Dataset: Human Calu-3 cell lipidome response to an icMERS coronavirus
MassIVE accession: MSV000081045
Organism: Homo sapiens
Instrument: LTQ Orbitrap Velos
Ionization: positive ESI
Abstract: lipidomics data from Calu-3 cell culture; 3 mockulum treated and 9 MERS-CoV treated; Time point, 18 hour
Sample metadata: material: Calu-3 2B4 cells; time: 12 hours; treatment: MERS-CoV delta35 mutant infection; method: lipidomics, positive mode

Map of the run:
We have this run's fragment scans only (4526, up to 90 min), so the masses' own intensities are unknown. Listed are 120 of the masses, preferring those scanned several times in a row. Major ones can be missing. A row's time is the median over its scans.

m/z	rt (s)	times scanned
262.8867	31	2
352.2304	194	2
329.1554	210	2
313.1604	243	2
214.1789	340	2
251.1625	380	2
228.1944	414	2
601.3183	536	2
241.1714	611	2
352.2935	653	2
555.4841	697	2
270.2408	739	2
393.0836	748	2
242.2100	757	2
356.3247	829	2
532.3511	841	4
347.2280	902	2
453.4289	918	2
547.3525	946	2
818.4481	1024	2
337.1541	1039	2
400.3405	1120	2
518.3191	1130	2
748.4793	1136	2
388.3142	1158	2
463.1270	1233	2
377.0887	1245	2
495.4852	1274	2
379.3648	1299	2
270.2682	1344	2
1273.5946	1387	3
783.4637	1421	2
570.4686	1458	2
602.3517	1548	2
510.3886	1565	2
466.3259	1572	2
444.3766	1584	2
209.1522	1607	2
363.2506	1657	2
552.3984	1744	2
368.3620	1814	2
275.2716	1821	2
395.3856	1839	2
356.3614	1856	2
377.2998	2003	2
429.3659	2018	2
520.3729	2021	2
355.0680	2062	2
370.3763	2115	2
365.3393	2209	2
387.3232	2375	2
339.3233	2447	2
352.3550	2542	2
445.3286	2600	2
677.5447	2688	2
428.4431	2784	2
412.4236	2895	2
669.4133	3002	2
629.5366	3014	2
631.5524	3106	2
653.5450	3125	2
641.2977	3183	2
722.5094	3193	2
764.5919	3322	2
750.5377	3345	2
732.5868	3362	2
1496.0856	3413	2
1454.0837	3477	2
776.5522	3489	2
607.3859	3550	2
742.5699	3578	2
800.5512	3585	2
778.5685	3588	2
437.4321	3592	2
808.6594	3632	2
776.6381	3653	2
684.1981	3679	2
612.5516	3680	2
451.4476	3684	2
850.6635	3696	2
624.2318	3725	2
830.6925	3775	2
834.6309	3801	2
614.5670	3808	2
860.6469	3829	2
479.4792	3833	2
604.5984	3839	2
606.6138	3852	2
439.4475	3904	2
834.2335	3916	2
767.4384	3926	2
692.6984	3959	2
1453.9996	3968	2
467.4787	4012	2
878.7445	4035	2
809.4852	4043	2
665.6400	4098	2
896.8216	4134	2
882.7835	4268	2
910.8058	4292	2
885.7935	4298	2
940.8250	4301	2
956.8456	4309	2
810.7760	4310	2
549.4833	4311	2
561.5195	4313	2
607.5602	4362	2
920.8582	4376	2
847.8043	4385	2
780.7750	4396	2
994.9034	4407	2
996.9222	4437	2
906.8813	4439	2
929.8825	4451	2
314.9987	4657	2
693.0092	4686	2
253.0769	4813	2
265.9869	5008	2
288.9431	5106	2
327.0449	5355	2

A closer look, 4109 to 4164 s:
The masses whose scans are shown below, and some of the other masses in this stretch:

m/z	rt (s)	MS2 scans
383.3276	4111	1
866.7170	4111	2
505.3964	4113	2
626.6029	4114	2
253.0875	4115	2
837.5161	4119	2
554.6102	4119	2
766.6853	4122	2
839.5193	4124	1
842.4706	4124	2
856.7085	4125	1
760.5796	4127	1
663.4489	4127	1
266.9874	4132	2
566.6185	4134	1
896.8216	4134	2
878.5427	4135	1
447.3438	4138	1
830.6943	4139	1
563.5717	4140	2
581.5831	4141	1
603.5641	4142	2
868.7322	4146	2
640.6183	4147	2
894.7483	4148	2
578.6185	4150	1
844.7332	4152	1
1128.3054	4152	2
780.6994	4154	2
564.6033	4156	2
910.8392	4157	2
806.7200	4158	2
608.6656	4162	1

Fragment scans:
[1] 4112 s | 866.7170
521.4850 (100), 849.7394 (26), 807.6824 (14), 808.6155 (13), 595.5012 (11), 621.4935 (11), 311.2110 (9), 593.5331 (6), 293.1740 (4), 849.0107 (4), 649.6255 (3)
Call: The ion is C55H96NO6+.

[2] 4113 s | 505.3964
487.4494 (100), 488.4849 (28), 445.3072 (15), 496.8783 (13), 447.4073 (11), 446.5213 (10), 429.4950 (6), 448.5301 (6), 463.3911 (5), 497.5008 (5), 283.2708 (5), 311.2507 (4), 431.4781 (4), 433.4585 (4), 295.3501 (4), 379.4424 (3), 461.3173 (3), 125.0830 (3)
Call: Tentative composition C30H53N2O4+. This scan alone may not settle the call.

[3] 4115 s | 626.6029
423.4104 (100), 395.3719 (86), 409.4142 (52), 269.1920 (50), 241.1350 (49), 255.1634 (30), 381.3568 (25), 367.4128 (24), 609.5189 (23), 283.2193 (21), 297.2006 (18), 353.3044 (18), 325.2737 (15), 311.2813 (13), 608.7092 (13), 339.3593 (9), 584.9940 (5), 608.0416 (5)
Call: Tentative composition C39H80NO4+. This scan alone may not settle the call.

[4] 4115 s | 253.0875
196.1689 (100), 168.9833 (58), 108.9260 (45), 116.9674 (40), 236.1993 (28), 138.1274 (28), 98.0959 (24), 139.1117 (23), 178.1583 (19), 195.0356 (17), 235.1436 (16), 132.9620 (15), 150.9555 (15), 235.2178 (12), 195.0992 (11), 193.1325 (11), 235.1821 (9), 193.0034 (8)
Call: Low-mass fragments fit 139.1117 C9H15O+. No formula scored well. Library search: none.

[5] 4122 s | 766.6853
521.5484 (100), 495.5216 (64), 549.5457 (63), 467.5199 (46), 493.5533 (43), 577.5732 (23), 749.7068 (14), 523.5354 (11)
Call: The ion is C47H92NO6+. This scan alone may not settle the call.

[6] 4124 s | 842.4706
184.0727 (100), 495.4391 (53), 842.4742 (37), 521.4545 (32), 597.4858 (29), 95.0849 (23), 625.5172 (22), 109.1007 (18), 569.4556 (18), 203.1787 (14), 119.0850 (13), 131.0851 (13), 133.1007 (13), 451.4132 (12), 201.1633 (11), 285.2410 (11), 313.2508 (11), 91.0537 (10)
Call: Low-mass fragments fit 133.1007 C10H13+, 131.0851 C10H11+, 119.0850 C9H11+, 109.1007 C8H13+, 95.0849 C7H11+, 91.0537 C7H7+. No formula scored well. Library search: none.

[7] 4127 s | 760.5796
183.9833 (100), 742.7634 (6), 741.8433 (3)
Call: The ion is C42H83NO8P+. This scan alone may not settle the call. Much of the strong signal is not assigned to this ion.

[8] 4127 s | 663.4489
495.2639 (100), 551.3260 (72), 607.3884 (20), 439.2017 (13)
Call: Likely Tris(2,4-di-tert-butylphenyl)phosphate, CC(C)(C)c1ccc(OP(=O)(Oc2ccc(C(C)(C)C)cc2C(C)(C)C)Oc2ccc(C(C)(C)C)cc2C(C)(C)C)c(C(C)(C)C)c1 or a close isomer (C42H63O4P, [M+H]+). Confidence 0.75. Likely class: Organic phosphoric acids and derivatives.
Annotated peaks:
439.2017 C26H32O4P+
495.2639 C30H40O4P+
551.3260 C34H48O4P+
607.3884 C38H56O4P+
Structure candidates for C42H63O4P [M+H]+, most likely first:
Tris(2,4-di-tert-butylphenyl)phosphate, CC(C)(C)c1ccc(OP(=O)(Oc2ccc(C(C)(C)C)cc2C(C)(C)C)Oc2ccc(C(C)(C)C)cc2C(C)(C)C)c(C(C)(C)C)c1 (0.40)
tris(3,5-ditert-butylphenyl) phosphate, CC(C)(C)c1cc(OP(=O)(Oc2cc(C(C)(C)C)cc(C(C)(C)C)c2)Oc2cc(C(C)(C)C)cc(C(C)(C)C)c2)cc(C(C)(C)C)c1 (0.04)
something else (0.56)

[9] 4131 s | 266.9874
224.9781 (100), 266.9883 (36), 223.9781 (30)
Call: Likely inorganic or metal-containing ion. Confidence 0.80.

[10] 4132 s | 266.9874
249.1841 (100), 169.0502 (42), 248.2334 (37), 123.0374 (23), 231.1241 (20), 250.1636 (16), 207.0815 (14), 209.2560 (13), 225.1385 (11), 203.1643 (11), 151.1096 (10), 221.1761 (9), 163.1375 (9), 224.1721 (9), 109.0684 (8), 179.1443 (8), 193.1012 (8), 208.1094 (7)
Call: Likely inorganic or metal-containing ion. This scan alone may not settle the call. Confidence 0.78.

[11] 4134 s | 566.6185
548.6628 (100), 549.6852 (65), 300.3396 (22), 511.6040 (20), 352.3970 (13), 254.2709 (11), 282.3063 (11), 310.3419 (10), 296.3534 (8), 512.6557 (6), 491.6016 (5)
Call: The ion is C38H80NO+. This scan alone may not settle the call.

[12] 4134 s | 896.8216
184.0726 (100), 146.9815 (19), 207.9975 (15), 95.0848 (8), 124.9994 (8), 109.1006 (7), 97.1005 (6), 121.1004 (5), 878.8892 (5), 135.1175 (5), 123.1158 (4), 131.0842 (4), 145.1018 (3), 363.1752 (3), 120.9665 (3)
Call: Low-mass fragments fit 121.1004 C9H13+, 109.1006 C8H13+, 97.1005 C7H13+, 95.0848 C7H11+. No formula scored well. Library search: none.

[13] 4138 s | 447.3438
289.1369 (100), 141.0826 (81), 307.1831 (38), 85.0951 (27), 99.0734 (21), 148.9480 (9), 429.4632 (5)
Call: Tentative composition C28H47O4+. This scan alone may not settle the call. Much of the strong signal is not assigned to this ion.

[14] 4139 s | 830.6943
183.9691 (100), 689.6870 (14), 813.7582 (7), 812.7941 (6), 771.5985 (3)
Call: Tentative composition C48H97NO7P+. This scan alone may not settle the call. Much of the strong signal is not assigned to this ion.

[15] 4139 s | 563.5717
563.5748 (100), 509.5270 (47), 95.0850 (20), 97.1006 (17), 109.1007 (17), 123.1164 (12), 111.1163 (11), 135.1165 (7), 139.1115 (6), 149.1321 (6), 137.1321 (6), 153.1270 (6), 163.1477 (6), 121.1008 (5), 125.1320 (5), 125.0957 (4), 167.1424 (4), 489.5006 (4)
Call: Tentative composition C38H75O2+. This scan alone may not settle the call. Confidence 0.74.
Annotated peaks:
95.0850 C7H11+
97.1006 C7H13+
109.1007 C8H13+
111.1163 C8H15+
121.1008 C9H13+
123.1164 C9H15+
125.0957 C8H13O+
125.1320 C9H17+
135.1165 C10H15+
137.1321 C10H17+
139.1115 C9H15O+
149.1321 C11H17+
153.1270 C10H17O+
163.1477 C12H19+
167.1424 C11H19O+
489.5006 C34H65O+
509.5270 C34H69O2+
563.5748 C38H75O2+ (precursor)

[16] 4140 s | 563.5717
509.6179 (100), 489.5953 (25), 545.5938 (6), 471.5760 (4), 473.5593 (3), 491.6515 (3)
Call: Likely inorganic or metal-containing ion. Confidence 0.80.

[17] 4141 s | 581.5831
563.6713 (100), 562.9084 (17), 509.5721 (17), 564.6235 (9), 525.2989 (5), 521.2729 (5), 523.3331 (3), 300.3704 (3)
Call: Likely inorganic or metal-containing ion. Confidence 0.65.

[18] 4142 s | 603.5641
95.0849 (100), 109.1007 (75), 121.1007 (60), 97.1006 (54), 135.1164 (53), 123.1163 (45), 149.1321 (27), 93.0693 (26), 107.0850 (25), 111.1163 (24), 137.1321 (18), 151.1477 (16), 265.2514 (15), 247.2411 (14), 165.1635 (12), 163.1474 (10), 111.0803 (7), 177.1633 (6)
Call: Low-mass fragments fit 165.1635 C12H21+, 163.1474 C12H19+, 151.1477 C11H19+, 149.1321 C11H17+, 137.1321 C10H17+, 135.1164 C10H15+, 123.1163 C9H15+, 121.1007 C9H13+, 111.1163 C8H15+, 111.0803 C7H11O+, 109.1007 C8H13+, 107.0850 C8H11+, 97.1006 C7H13+, 95.0849 C7H11+, 93.0693 C7H9+. Formula candidates: C35H75N2O5+, score 0.23. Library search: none. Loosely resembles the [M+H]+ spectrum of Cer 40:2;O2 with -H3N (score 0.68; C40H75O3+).

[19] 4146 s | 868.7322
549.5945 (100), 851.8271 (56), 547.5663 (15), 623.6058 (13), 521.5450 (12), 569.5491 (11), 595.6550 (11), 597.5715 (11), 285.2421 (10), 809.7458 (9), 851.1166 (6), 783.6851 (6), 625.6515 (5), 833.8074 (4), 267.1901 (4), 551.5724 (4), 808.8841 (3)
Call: Tentative composition C55H98NO6+.
Annotated peaks:
285.2421 C17H33O3+
549.5945 C38H77O+
569.5491 C36H73O4+
783.6851 C51H91O5+

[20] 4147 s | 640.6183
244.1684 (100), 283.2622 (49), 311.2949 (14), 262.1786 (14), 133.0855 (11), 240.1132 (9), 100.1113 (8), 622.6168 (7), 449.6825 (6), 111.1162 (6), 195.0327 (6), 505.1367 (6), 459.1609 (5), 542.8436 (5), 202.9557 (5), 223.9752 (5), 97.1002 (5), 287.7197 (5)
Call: Tentative composition C40H82NO4+. This scan alone may not settle the call.

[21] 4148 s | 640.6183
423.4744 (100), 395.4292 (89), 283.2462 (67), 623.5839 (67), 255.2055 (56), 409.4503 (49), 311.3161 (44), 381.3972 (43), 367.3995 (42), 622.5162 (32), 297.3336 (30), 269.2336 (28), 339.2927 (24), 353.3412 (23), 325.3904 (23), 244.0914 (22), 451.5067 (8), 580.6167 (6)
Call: Tentative composition C40H82NO4+. This scan alone may not settle the call.

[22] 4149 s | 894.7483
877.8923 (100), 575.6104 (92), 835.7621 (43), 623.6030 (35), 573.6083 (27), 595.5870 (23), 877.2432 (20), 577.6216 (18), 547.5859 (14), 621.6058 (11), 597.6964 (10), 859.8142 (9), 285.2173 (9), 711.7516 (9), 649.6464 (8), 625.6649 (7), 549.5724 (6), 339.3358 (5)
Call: Tentative composition C57H100NO6+.

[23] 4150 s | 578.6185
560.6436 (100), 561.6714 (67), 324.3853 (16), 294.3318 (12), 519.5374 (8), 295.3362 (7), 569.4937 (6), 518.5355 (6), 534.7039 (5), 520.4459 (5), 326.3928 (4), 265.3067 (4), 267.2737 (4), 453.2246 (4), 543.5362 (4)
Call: The ion is C39H80NO+. This scan alone may not settle the call.

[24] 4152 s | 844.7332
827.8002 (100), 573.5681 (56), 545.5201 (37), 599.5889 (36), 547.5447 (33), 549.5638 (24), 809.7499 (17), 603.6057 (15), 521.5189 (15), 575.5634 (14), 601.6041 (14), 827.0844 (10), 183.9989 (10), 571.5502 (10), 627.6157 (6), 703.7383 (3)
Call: Tentative composition C53H98NO6+.

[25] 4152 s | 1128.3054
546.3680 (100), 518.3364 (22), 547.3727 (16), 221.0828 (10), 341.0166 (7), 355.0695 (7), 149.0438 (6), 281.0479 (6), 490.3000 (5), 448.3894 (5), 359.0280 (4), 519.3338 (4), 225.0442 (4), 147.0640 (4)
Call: Likely siloxane background ion. This scan alone may not settle the call. Confidence 0.91.

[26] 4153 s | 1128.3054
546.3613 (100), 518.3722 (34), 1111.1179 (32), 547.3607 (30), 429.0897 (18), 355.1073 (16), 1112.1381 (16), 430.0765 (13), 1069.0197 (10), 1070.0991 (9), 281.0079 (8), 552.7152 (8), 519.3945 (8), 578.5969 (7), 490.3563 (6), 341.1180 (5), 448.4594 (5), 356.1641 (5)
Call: Likely siloxane background ion. This scan alone may not settle the call. Confidence 0.90.

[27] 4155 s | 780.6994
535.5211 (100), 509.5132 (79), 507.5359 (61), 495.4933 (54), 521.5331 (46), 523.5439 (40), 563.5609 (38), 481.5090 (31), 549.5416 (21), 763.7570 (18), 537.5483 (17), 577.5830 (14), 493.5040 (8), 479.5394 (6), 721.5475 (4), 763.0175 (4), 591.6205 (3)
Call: Tentative composition C48H94NO6+. This scan alone may not settle the call.

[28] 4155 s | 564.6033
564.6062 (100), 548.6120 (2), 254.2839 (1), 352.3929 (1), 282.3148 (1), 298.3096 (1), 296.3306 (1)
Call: Tentative composition C38H78NO+. Confidence 0.88.
Annotated peaks:
254.2839 C17H36N+
282.3148 C19H40N+
296.3306 C20H42N+
298.3096 C19H40NO+
352.3929 C24H50N+
564.6062 C38H78NO+ (precursor)

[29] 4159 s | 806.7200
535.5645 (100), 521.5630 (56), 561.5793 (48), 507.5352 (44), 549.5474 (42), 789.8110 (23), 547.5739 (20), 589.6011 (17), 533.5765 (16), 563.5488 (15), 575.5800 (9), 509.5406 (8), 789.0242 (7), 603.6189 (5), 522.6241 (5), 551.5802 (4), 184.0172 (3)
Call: Tentative composition C50H96NO6+. This scan alone may not settle the call.

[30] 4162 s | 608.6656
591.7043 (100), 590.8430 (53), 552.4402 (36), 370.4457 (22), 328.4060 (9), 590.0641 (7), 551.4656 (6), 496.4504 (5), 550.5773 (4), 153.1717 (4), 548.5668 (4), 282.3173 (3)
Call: Tentative composition C41H86NO+. This scan alone may not settle the call.

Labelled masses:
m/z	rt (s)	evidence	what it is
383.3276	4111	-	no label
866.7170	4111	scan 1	probably C55H96NO6+
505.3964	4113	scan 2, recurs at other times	tentatively C30H53N2O4+ (perhaps background, or a peak's tail)
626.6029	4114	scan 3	tentatively C39H80NO4+
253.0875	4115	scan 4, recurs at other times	no label (perhaps background, or a peak's tail)
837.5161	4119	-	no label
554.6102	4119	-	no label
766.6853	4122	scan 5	probably C47H92NO6+
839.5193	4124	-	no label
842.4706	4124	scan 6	no label
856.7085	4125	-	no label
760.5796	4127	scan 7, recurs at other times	probably C42H83NO8P+ (the spectrum may be mixed) (perhaps background, or a peak's tail)
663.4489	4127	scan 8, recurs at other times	likely Tris(2,4-di-tert-butylphenyl)phosphate or an isomer, C42H63O4P [M+H]+, usually a lab contaminant (perhaps background, or a peak's tail)
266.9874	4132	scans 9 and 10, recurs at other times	probably an inorganic or metal-containing ion (perhaps background, or a peak's tail)
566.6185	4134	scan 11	probably C38H80NO+
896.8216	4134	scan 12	no label
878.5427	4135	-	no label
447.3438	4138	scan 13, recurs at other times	tentatively C28H47O4+ (the spectrum may be mixed) (perhaps background, or a peak's tail)
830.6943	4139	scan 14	tentatively C48H97NO7P+ (the spectrum may be mixed)
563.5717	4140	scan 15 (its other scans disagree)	tentatively C38H75O2+
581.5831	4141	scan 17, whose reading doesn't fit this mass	no label
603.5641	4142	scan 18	no label
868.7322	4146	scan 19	tentatively C55H98NO6+
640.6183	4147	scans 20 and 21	tentatively C40H82NO4+
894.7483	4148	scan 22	tentatively C57H100NO6+
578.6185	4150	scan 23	probably C39H80NO+
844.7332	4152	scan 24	tentatively C53H98NO6+
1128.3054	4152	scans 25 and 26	probably a siloxane background ion
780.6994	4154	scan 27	tentatively C48H94NO6+
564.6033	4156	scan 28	tentatively C38H78NO+
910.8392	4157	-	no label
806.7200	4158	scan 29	tentatively C50H96NO6+
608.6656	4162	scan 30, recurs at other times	tentatively C41H86NO+ (perhaps background, or a peak's tail)